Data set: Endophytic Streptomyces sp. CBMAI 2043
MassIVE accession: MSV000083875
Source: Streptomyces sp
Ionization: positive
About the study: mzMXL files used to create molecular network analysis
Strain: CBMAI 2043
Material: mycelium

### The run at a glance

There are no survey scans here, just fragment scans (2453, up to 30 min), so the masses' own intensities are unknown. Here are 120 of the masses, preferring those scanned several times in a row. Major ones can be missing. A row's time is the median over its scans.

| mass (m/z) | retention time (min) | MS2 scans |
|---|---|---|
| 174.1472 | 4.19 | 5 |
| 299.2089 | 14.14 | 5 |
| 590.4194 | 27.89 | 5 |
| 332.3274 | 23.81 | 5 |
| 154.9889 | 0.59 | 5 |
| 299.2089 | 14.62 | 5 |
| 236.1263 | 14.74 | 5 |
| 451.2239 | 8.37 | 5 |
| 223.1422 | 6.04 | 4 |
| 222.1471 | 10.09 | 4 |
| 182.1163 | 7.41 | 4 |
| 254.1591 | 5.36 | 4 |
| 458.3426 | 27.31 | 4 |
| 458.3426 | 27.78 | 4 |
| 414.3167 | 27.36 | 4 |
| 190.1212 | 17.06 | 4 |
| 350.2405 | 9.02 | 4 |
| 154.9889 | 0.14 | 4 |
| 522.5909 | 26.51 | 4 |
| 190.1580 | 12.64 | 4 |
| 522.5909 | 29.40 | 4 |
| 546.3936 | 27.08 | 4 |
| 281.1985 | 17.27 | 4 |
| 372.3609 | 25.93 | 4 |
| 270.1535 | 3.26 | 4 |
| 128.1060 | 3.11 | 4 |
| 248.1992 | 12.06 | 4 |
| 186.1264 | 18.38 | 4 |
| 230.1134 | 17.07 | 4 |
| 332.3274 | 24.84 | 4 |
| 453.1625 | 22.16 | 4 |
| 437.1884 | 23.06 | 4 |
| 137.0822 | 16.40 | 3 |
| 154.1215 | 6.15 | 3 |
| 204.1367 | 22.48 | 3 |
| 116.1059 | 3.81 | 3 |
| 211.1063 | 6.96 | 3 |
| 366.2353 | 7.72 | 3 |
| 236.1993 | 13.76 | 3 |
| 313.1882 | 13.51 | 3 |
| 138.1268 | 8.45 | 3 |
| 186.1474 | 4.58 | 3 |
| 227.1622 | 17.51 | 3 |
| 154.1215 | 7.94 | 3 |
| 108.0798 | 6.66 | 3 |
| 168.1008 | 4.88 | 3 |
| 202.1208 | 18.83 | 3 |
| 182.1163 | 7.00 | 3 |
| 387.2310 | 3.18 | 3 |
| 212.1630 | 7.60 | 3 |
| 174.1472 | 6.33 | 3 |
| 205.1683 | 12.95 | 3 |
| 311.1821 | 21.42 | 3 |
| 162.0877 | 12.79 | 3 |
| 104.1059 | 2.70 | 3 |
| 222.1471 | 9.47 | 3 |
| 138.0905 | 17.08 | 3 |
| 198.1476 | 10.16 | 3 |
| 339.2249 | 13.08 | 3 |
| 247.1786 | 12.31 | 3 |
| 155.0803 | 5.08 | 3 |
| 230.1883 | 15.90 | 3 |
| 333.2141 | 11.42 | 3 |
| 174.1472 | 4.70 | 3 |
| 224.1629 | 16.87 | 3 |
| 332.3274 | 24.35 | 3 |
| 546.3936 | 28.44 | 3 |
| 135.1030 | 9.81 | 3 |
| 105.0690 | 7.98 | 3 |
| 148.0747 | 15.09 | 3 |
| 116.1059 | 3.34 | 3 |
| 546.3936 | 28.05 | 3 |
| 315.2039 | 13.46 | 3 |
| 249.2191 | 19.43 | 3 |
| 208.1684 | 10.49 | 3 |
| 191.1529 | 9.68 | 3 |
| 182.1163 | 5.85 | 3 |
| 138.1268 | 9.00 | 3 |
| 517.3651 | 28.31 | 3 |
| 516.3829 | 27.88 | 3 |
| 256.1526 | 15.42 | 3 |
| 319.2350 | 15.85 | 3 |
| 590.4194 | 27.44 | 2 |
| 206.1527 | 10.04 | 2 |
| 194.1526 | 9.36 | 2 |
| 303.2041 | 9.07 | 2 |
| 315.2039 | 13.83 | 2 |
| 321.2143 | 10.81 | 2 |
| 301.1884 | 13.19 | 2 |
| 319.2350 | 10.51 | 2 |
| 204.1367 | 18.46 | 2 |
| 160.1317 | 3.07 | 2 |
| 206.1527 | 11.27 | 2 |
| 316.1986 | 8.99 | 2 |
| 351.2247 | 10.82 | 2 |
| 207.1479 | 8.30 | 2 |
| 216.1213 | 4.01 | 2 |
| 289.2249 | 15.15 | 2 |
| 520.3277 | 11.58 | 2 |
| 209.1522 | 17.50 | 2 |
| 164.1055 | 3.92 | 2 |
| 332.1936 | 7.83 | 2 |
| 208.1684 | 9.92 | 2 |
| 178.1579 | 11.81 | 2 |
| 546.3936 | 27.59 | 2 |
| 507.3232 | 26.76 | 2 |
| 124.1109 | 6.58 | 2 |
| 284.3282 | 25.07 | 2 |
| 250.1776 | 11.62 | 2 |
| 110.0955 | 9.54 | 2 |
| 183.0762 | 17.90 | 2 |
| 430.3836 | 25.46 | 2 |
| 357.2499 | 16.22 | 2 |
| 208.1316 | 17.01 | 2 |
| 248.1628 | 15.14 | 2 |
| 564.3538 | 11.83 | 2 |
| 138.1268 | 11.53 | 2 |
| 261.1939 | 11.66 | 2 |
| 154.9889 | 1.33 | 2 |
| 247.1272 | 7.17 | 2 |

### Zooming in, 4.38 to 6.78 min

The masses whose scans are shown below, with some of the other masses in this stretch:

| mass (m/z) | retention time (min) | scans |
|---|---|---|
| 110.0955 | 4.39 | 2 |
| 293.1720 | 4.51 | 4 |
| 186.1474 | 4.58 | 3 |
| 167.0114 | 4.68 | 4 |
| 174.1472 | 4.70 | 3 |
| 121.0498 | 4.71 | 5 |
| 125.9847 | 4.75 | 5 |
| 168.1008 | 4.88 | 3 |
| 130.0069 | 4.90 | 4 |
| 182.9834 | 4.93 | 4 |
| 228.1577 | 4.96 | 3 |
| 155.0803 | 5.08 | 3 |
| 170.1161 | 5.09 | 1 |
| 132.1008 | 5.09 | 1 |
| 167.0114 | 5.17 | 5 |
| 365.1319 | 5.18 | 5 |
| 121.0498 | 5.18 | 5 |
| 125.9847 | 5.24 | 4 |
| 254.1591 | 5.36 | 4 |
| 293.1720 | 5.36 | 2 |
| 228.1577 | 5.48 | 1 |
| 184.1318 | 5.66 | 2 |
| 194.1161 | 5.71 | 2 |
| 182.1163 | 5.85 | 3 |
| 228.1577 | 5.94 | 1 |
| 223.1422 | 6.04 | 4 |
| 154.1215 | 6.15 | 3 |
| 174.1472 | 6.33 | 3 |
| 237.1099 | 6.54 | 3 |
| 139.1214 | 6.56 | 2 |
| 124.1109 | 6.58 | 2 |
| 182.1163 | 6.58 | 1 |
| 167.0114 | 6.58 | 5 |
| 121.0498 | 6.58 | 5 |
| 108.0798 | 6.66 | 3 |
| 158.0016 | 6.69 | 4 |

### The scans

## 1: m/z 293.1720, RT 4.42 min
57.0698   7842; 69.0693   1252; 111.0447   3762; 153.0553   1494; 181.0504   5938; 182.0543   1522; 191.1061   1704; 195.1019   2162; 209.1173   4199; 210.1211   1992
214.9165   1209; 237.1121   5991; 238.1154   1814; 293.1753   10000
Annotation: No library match. Ranked ion formulas (unconfirmed): C17H25O4+, score 0.75. If right, neutral C17H24O4, [M+H]+. If C17H25O4+: fragments: 237.1121 C13H17O4+, 209.1173 C12H17O3+, 195.1019 C11H15O3+, 191.1061 C12H15O2+, 181.0504 C9H9O4+, 153.0553 C8H9O3+, 111.0447 C6H7O2+, 69.0693 C5H9+, 57.0698 C4H9+. Precursor loses C4H8 to 237.1121.

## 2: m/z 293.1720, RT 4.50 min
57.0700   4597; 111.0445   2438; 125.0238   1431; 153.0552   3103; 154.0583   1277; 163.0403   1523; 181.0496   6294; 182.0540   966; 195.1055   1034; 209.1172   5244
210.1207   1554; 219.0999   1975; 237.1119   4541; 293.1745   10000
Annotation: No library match. Ranked ion formulas (unconfirmed): C17H25O4+, score 0.56. If right, neutral C17H24O4, [M+H]+. If C17H25O4+: assigned ions: 237.1119 C13H17O4+, 209.1172 C12H17O3+, 181.0496 C9H9O4+, 153.0552 C8H9O3+, 125.0238 C6H5O3+, 111.0445 C6H7O2+, 57.0700 C4H9+. Precursor loses C4H8 to 237.1119.

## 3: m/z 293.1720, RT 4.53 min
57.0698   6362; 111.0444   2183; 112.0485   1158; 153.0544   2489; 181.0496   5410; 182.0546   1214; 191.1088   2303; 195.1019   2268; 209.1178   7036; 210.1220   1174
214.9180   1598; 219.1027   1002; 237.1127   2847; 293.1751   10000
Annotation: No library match. Ranked ion formulas (unconfirmed): C17H25O4+, score 0.85. If right, neutral C17H24O4, [M+H]+. If C17H25O4+: fragment formulas: 237.1127 C13H17O4+, 219.1027 C13H15O3+, 209.1178 C12H17O3+, 195.1019 C11H15O3+, 181.0496 C9H9O4+, 153.0544 C8H9O3+, 111.0444 C6H7O2+, 57.0698 C4H9+. Precursor loses C4H8 to 237.1127.

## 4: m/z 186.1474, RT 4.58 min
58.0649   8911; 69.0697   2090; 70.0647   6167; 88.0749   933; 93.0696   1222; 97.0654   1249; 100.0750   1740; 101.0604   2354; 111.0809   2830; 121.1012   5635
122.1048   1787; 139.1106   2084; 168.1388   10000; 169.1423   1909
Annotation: Composition C10H20NO2+; not identified further. Estimated probability 1.00.
Annotated peaks:
- 58.0649 C3H8N+ (C7H12O2 lost)
- 69.0697 C5H9+ (C5H11NO2 lost)
- 70.0647 C4H8N+ (C6H12O2 lost)
- 88.0749 C4H10NO+ (C6H10O lost)
- 93.0696 C7H9+
- 97.0654 C6H9O+ (C4H11NO lost)
- 100.0750 C5H10NO+ (C5H10O lost)
- 101.0604 C5H9O2+ (C5H11N lost)
- 111.0809 C7H11O+ (C3H9NO lost)
- 121.1012 C9H13+
- 168.1388 C10H18NO+ (H2O lost)

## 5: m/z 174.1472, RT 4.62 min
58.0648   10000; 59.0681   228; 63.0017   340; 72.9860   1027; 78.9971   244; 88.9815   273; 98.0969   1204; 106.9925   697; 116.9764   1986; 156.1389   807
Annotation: Ion C9H20NO2+, likely [M+H]+ of C9H19NO2; structure open. Estimated probability 0.95.
Annotated peaks:
- 58.0648 C3H8N+ (C6H12O2 lost)
- 98.0969 C6H12N+ (C3H8O2 lost)
- 156.1389 C9H18NO+ (H2O lost)

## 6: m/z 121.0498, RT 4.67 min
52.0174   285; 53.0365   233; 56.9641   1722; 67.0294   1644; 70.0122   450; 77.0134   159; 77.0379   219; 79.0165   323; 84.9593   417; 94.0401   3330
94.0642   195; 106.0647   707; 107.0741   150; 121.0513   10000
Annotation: [M+H]+ of C5H4N4; best candidate, uncertain: Purine, c1ncc2nc[nH]c2n1. Estimated probability 0.67.
Annotated peaks:
- 52.0174 C3H2N+ (C2H3N3 lost)
- 67.0294 C3H3N2+ (C2H2N2 lost)
- 77.0134 C4HN2+ (CH4N2 lost)
- 94.0401 C4H4N3+ (HCN lost)
- 121.0513 C5H5N4+ precursor
Structure candidates for C5H4N4 [M+H]+, most likely first:
- Purine, c1ncc2nc[nH]c2n1: 67%
- 2,4,7,8-tetrazabicyclo[4.2.1]nona-1(8),2,4,6(9)-tetraene, C1=NC=Nc2cc1[nH]n2: 3%
- not listed: 30%

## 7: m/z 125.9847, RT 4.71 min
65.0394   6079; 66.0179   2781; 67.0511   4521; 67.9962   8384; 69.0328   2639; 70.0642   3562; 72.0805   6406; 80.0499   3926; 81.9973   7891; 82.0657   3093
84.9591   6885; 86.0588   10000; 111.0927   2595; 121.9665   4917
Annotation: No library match. Formula: undetermined.

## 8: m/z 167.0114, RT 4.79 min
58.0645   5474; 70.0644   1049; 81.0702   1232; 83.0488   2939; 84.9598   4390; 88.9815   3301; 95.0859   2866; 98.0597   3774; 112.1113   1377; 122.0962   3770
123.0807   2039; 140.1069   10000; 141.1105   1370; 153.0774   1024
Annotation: Reads as inorganic or metal-containing ion. This scan alone may not settle the call. Estimated probability 0.78.

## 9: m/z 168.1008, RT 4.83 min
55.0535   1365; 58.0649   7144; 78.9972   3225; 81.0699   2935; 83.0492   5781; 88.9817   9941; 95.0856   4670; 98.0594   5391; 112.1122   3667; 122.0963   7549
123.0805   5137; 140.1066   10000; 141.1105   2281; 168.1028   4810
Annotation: Ion C9H14NO2+, likely [M+H]+ of C9H13NO2; structure open. Estimated probability 0.84.
Annotated peaks:
- 55.0535 C4H7+ (C5H7NO2 lost)
- 58.0649 C3H8N+ (C6H6O2 lost)
- 81.0699 C6H9+ (C3H5NO2 lost)
- 83.0492 C5H7O+ (C4H7NO lost)
- 95.0856 C7H11+ (C2H3NO2 lost)
- 98.0594 C5H8NO+ (C4H6O lost)
- 112.1122 C7H14N+ (C2O2 lost)
- 122.0963 C8H12N+ (CH2O2 lost)
- 123.0805 C8H11O+ (CH3NO lost)
- 140.1066 C8H14NO+ (CO lost)
- 168.1028 C9H14NO2+ precursor

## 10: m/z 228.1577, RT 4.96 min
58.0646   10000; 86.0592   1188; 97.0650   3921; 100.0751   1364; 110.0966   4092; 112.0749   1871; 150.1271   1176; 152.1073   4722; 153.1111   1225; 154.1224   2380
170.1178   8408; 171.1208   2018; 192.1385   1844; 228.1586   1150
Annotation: Ion C12H22NO3+, likely [M+H]+ of C12H21NO3; structure open. Estimated probability 0.77.
Annotated peaks:
- 58.0646 C3H8N+ (C9H14O3 lost)
- 86.0592 C4H8NO+ (C8H14O2 lost)
- 97.0650 C6H9O+ (C6H13NO2 lost)
- 100.0751 C5H10NO+ (C7H12O2 lost)
- 110.0966 C7H12N+ (C5H10O3 lost)
- 112.0749 C6H10NO+ (C6H12O2 lost)
- 150.1271 C10H16N+ (C2H6O3 lost)
- 152.1073 C9H14NO+ (C3H8O2 lost)
- 154.1224 C9H16NO+ (C3H6O2 lost)
- 170.1178 C9H16NO2+ (C3H6O lost)
- 192.1385 C12H18NO+ (2 H2O lost)
- 228.1586 C12H22NO3+ precursor

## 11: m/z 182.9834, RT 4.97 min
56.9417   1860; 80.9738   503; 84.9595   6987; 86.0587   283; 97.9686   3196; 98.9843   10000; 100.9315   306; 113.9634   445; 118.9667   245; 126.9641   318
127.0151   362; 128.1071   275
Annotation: Reads as inorganic or metal-containing ion. Estimated probability 0.80.

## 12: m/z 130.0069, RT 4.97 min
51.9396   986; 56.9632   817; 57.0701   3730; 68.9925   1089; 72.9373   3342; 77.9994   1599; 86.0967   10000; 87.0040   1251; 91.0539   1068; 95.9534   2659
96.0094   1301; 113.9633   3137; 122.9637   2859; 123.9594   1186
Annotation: Reads as iron adduct ion (FeC4H10O+). This scan alone may not settle the call. Estimated probability 0.95.

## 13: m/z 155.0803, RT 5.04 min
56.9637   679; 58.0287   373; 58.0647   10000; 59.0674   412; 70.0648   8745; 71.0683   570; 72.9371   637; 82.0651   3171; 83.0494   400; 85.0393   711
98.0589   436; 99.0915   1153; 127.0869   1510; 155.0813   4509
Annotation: Tentative composition C7H11N2O2+. This spectrum alone may not be enough to confirm it. Estimated probability 0.56.
Annotated peaks:
- 58.0647 C3H8N+ (C4H3NO2 lost)
- 70.0648 C4H8N+ (C3H3NO2 lost)
- 82.0651 C5H8N+ (C2H3NO2 lost)
- 83.0494 C5H7O+ (C2H4N2O lost)
- 85.0393 C3H5N2O+ (C4H6O lost)
- 99.0915 C5H11N2+ (C2O2 lost)
- 127.0869 C6H11N2O+ (CO lost)
- 155.0813 C7H11N2O2+ precursor
Structure candidates for C7H10N2O2 [M+H]+, most likely first:
- Cyclo-prolylglycine, O=C1NCC(=O)N2CCCC12: 49%
- not listed: 51%

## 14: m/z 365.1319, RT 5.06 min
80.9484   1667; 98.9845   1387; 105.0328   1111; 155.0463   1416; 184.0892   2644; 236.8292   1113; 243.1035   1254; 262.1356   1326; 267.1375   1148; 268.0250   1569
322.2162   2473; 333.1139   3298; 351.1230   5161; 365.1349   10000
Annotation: Tentative composition C18H25N2O2S2+. This scan alone may not settle the call.

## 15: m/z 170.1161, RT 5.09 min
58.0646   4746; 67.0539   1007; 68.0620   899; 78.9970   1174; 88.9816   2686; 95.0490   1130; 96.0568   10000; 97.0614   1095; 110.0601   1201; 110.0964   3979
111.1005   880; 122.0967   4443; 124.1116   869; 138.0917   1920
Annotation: Tentative composition C9H16NO2+. Estimated probability 0.79.
Annotated peaks:
- 58.0646 C3H8N+ (C6H8O2 lost)
- 67.0539 C5H7+ (C4H9NO2 lost)
- 95.0490 C6H7O+ (C3H9NO lost)
- 110.0601 C6H8NO+ (C3H8O lost)
- 110.0964 C7H12N+ (C2H4O2 lost)
- 122.0967 C8H12N+ (CH4O2 lost)
- 124.1116 C8H14N+ (CH2O2 lost)
- 138.0917 C8H12NO+ (CH4O lost)

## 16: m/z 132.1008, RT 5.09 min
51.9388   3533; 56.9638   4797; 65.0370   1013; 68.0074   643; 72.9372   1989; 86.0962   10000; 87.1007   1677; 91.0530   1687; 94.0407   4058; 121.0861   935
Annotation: Ion C6H14NO2+, likely [M+H]+ of C6H13NO2; structure open. Some main peaks are unassigned, so the spectrum may be mixed.

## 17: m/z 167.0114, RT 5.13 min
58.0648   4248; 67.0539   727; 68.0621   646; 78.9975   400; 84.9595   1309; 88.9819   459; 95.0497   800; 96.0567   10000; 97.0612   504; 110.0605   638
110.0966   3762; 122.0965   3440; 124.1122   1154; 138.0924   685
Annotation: Reads as inorganic or metal-containing ion. This scan alone may not settle the call. Estimated probability 0.78.

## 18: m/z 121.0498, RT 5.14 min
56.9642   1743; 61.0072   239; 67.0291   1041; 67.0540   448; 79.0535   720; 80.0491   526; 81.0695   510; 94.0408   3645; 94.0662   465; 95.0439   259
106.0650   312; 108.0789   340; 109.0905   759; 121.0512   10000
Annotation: Composition C5H5N4+; not identified further. This scan alone may not settle the call.

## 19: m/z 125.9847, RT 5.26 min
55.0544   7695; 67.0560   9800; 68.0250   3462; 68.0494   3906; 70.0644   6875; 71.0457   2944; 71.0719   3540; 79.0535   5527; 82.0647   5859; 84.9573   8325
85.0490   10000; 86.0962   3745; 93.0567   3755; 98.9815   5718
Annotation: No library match. Formula: undetermined.

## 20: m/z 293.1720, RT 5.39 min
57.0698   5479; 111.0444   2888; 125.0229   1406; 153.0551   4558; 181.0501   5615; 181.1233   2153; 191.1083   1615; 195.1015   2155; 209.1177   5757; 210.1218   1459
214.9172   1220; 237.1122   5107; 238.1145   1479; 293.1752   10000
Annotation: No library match. Ranked ion formulas (unconfirmed): C17H25O4+, score 0.87. If right, neutral C17H24O4, [M+H]+. If C17H25O4+: fragment formulas: 237.1122 C13H17O4+, 209.1177 C12H17O3+, 195.1015 C11H15O3+, 181.1233 C11H17O2+, 181.0501 C9H9O4+, 153.0551 C8H9O3+, 125.0229 C6H5O3+, 111.0444 C6H7O2+, 57.0698 C4H9+. Precursor loses C4H8 to 237.1122.

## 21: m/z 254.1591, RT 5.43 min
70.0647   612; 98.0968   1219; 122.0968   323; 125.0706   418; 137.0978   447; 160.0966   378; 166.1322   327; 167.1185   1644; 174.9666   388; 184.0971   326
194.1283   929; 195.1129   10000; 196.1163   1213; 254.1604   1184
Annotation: Tentatively Verpacamide A, NC(N)=NCCCC1NC(=O)C2CCCN2C1=O or a related isomer (C11H19N5O2, [M+H]+). Estimated probability 0.66.
Annotated peaks:
- 70.0647 C4H8N+ (C7H12N4O2 lost)
- 98.0968 C6H12N+ (C5H8N4O2 lost)
- 125.0706 C6H9N2O+ (C5H11N3O lost)
- 167.1185 C9H15N2O+ (C2H5N3O lost)
- 194.1283 C10H16N3O+ (CH4N2O lost)
- 195.1129 C10H15N2O2+ (CH5N3 lost)
- 254.1604 C11H20N5O2+ precursor

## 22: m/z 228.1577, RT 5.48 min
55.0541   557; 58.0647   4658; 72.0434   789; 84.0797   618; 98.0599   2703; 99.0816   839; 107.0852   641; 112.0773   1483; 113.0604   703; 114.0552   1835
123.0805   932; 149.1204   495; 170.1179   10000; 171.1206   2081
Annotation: Ion C12H22NO3+, likely [M+H]+ of C12H21NO3; structure open. Estimated probability 0.93.
Annotated peaks:
- 55.0541 C4H7+ (C8H15NO3 lost)
- 58.0647 C3H8N+ (C9H14O3 lost)
- 72.0434 C3H6NO+ (C9H16O2 lost)
- 98.0599 C5H8NO+ (C7H14O2 lost)
- 107.0852 C8H11+ (C4H11NO3 lost)
- 113.0604 C6H9O2+ (C6H13NO lost)
- 114.0552 C5H8NO2+ (C7H14O lost)
- 123.0805 C8H11O+ (C4H11NO2 lost)
- 170.1179 C9H16NO2+ (C3H6O lost)

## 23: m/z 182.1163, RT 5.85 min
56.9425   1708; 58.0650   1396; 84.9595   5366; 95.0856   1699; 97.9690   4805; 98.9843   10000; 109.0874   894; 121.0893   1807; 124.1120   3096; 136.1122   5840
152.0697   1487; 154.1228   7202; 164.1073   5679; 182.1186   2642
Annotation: Ion C10H16NO2+, likely [M+H]+ of C10H15NO2; structure open. Estimated probability 0.78.
Annotated peaks:
- 58.0650 C3H8N+ (C7H8O2 lost)
- 95.0856 C7H11+ (C3H5NO2 lost)
- 121.0893 C8H11N+•
- 124.1120 C8H14N+ (C2H2O2 lost)
- 136.1122 C9H14N+ (CH2O2 lost)
- 152.0697 C8H10NO2+ (C2H6 lost)
- 154.1228 C9H16NO+ (CO lost)
- 164.1073 C10H14NO+ (H2O lost)
- 182.1186 C10H16NO2+ precursor

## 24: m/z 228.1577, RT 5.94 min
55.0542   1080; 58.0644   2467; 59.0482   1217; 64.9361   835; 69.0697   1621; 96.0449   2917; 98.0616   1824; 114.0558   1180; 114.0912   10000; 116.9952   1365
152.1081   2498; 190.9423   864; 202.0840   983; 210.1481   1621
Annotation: Ion C12H22NO3+, likely [M+H]+ of C12H21NO3; structure open. Estimated probability 0.80.
Annotated peaks:
- 55.0542 C4H7+ (C8H15NO3 lost)
- 58.0644 C3H8N+ (C9H14O3 lost)
- 59.0482 C3H7O+ (C9H15NO2 lost)
- 69.0697 C5H9+ (C7H13NO3 lost)
- 96.0449 C5H6NO+ (C7H16O2 lost)
- 114.0558 C5H8NO2+ (C7H14O lost)
- 114.0912 C6H12NO+ (C6H10O2 lost)
- 210.1481 C12H20NO2+ (H2O lost)

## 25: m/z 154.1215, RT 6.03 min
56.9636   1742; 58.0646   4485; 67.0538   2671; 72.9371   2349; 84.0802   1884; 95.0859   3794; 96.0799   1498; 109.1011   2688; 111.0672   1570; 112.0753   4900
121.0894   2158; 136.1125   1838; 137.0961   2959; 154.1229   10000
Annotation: Composition C9H16NO+; not identified further. Estimated probability 1.00.
Annotated peaks:
- 58.0646 C3H8N+ (C6H8O lost)
- 67.0538 C5H7+ (C4H9NO lost)
- 84.0802 C5H10N+ (C4H6O lost)
- 95.0859 C7H11+ (C2H5NO lost)
- 96.0799 C6H10N+ (C3H6O lost)
- 109.1011 C8H13+ (CH3NO lost)
- 112.0753 C6H10NO+ (C3H6 lost)
- 121.0894 C8H11N+•
- 136.1125 C9H14N+ (H2O lost)
- 137.0961 C9H13O+ (NH3 lost)
- 154.1229 C9H16NO+ precursor

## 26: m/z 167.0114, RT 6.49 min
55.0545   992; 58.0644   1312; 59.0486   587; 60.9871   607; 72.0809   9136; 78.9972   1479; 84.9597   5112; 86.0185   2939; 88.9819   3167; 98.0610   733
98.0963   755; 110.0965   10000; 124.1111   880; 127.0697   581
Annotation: Reads as inorganic or metal-containing ion. This scan alone may not settle the call. Estimated probability 0.78.

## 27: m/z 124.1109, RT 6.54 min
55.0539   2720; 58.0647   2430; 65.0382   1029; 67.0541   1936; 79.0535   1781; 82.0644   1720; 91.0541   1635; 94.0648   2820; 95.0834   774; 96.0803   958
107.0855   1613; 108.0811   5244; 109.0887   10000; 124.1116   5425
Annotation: Composition C8H14N+; not identified further. Estimated probability 1.00.
Annotated peaks:
- 55.0539 C4H7+ (C4H7N lost)
- 58.0647 C3H8N+ (C5H6 lost)
- 65.0382 C5H5+ (C3H9N lost)
- 67.0541 C5H7+ (C3H7N lost)
- 79.0535 C6H7+ (C2H7N lost)
- 82.0644 C5H8N+ (C3H6 lost)
- 94.0648 C6H8N+ (C2H6 lost)
- 96.0803 C6H10N+ (C2H4 lost)
- 107.0855 C8H11+ (NH3 lost)
- 108.0811 C7H10N+ (CH4 lost)
- 124.1116 C8H14N+ precursor

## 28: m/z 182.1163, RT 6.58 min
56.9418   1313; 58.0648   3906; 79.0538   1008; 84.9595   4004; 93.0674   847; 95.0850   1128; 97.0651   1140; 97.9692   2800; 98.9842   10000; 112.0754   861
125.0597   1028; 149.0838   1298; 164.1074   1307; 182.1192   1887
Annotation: Ion C10H16NO2+, likely [M+H]+ of C10H15NO2; structure open. Some main peaks are unassigned, so the spectrum may be mixed.

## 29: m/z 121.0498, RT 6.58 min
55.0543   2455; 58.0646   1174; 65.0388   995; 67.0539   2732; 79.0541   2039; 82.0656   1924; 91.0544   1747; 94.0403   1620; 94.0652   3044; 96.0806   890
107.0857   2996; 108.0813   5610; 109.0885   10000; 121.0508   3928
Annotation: Ion C5H5N4+, likely [M+H]+ of C5H4N4; structure open. Some main peaks are unassigned, so the spectrum may be mixed.

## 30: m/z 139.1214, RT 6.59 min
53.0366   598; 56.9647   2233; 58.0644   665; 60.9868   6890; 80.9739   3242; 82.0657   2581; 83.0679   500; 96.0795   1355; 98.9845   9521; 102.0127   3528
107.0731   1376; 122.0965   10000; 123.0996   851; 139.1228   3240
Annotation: Ion C8H15N2+, likely [M+H]+ of C8H14N2; structure open. Some main peaks are unassigned, so the spectrum may be mixed.

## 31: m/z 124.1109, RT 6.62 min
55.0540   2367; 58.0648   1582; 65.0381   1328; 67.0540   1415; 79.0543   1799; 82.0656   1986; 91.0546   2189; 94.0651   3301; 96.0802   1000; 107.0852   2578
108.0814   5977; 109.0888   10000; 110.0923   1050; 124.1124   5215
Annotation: Composition C8H14N+; not identified further. Estimated probability 1.00.
Annotated peaks:
- 55.0540 C4H7+ (C4H7N lost)
- 58.0648 C3H8N+ (C5H6 lost)
- 65.0381 C5H5+ (C3H9N lost)
- 67.0540 C5H7+ (C3H7N lost)
- 79.0543 C6H7+ (C2H7N lost)
- 82.0656 C5H8N+ (C3H6 lost)
- 94.0651 C6H8N+ (C2H6 lost)
- 96.0802 C6H10N+ (C2H4 lost)
- 107.0852 C8H11+ (NH3 lost)
- 108.0814 C7H10N+ (CH4 lost)
- 124.1124 C8H14N+ precursor

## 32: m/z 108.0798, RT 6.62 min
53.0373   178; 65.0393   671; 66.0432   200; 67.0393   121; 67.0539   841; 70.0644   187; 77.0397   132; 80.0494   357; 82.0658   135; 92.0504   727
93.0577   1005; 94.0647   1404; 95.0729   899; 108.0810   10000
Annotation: Composition C7H10N+; not identified further. Estimated probability 0.99. Likely class: Pyridines and derivatives.
Annotated peaks:
- 65.0393 C5H5+ (C2H5N lost)
- 67.0539 C5H7+ (C2H3N lost)
- 70.0644 C4H8N+ (C3H2 lost)
- 80.0494 C5H6N+ (C2H4 lost)
- 82.0658 C5H8N+ (C2H2 lost)
- 92.0504 C6H6N+ (CH4 lost)
- 93.0577 C6H7N+•
- 94.0647 C6H8N+ (CH2 lost)
- 108.0810 C7H10N+ precursor

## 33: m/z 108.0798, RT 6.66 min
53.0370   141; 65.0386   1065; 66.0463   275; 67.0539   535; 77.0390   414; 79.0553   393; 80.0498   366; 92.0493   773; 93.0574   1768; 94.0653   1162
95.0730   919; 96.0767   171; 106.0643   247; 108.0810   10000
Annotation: Composition C7H10N+; not identified further. Estimated probability 0.99. Likely class: Pyridines and derivatives.
Annotated peaks:
- 65.0386 C5H5+ (C2H5N lost)
- 67.0539 C5H7+ (C2H3N lost)
- 77.0390 C6H5+ (CH5N lost)
- 80.0498 C5H6N+ (C2H4 lost)
- 92.0493 C6H6N+ (CH4 lost)
- 93.0574 C6H7N+•
- 94.0653 C6H8N+ (CH2 lost)
- 108.0810 C7H10N+ precursor

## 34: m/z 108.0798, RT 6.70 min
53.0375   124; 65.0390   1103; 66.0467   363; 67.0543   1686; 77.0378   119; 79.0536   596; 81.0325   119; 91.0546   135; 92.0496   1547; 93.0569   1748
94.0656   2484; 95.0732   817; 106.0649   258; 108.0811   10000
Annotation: Composition C7H10N+; not identified further. Estimated probability 0.99. Likely class: Pyridines and derivatives.
Annotated peaks:
- 65.0390 C5H5+ (C2H5N lost)
- 67.0543 C5H7+ (C2H3N lost)
- 77.0378 C6H5+ (CH5N lost)
- 79.0536 C6H7+ (CH3N lost)
- 91.0546 C7H7+ (NH3 lost)
- 92.0496 C6H6N+ (CH4 lost)
- 93.0569 C6H7N+•
- 94.0656 C6H8N+ (CH2 lost)
- 108.0811 C7H10N+ precursor

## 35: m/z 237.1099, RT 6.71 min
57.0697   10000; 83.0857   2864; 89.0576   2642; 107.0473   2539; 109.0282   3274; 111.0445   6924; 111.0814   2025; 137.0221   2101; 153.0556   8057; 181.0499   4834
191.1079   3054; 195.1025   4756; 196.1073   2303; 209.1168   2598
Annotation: Ion C13H17O4+, likely [M+H]+ of C13H16O4; structure open. Estimated probability 0.90.
Annotated peaks:
- 57.0697 C4H9+ (C9H8O4 lost)
- 83.0857 C6H11+ (C7H6O4 lost)
- 109.0282 C6H5O2+ (C7H12O2 lost)
- 111.0445 C6H7O2+ (C7H10O2 lost)
- 111.0814 C7H11O+ (C6H6O3 lost)
- 153.0556 C8H9O3+ (C5H8O lost)
- 181.0499 C9H9O4+ (C4H8 lost)
- 195.1025 C11H15O3+ (C2H2O lost)
- 209.1168 C12H17O3+ (CO lost)

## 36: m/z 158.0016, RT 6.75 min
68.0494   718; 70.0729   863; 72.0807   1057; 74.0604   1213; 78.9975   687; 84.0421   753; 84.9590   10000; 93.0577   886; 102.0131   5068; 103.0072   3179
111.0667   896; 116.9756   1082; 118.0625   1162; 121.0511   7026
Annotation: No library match. Formula: undetermined.

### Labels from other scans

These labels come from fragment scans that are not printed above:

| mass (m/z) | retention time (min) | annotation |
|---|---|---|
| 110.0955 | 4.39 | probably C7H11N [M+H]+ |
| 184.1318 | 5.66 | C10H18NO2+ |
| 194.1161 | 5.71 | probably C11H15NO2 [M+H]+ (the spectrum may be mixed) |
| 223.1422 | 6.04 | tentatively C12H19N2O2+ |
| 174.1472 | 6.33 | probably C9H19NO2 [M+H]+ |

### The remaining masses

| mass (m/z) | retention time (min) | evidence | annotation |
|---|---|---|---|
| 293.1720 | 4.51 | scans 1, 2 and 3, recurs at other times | unlabelled (perhaps background, or a peak's tail) |
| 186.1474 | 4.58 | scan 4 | C10H20NO2+ |
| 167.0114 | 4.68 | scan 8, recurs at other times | probably an inorganic or metal-containing ion (perhaps background, or a peak's tail) |
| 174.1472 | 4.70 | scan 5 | probably C9H19NO2 [M+H]+ |
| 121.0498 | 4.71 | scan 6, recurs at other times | tentatively Purine, C5H4N4 [M+H]+ (perhaps background, or a peak's tail) |
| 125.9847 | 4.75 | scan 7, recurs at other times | unlabelled (perhaps background, or a peak's tail) |
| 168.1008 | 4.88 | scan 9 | probably C9H13NO2 [M+H]+ |
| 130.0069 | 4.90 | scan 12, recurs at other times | probably an iron adduct ion (perhaps background, or a peak's tail) |
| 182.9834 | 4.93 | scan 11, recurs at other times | probably an inorganic or metal-containing ion (perhaps background, or a peak's tail) |
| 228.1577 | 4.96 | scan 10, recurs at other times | probably C12H21NO3 [M+H]+ (perhaps background, or a peak's tail) |
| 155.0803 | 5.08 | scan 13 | tentatively C7H11N2O2+ |
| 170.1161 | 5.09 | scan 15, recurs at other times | tentatively C9H16NO2+ (perhaps background, or a peak's tail) |
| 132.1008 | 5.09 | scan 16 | probably C6H13NO2 [M+H]+ (the spectrum may be mixed) |
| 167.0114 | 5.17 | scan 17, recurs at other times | probably an inorganic or metal-containing ion (perhaps background, or a peak's tail) |
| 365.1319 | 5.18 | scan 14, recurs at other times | tentatively C18H25N2O2S2+ (perhaps background, or a peak's tail) |
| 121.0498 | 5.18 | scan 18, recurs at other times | probably C5H5N4+ (perhaps background, or a peak's tail) |
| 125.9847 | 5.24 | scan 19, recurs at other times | unlabelled (perhaps background, or a peak's tail) |
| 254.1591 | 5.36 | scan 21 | tentatively Verpacamide A or an isomer, C11H19N5O2 [M+H]+ |
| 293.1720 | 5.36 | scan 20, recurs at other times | unlabelled (perhaps background, or a peak's tail) |
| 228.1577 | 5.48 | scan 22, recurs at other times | probably C12H21NO3 [M+H]+ (perhaps background, or a peak's tail) |
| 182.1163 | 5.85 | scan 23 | probably C10H15NO2 [M+H]+ |
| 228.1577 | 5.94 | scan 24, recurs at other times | probably C12H21NO3 [M+H]+ (perhaps background, or a peak's tail) |
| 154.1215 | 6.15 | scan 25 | C9H16NO+ |
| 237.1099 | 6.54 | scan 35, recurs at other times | probably C13H16O4 [M+H]+ (perhaps background, or a peak's tail) |
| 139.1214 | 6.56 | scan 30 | probably C8H14N2 [M+H]+ (the spectrum may be mixed) |
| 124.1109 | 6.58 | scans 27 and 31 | C8H14N+ |
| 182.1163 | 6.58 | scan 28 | probably C10H15NO2 [M+H]+ (the spectrum may be mixed) |
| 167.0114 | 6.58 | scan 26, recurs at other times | probably an inorganic or metal-containing ion (perhaps background, or a peak's tail) |
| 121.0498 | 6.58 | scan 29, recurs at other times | probably C5H4N4 [M+H]+ (the spectrum may be mixed) (perhaps background, or a peak's tail) |
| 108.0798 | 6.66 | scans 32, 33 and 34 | C7H10N+ |
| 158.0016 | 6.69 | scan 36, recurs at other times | unlabelled (perhaps background, or a peak's tail) |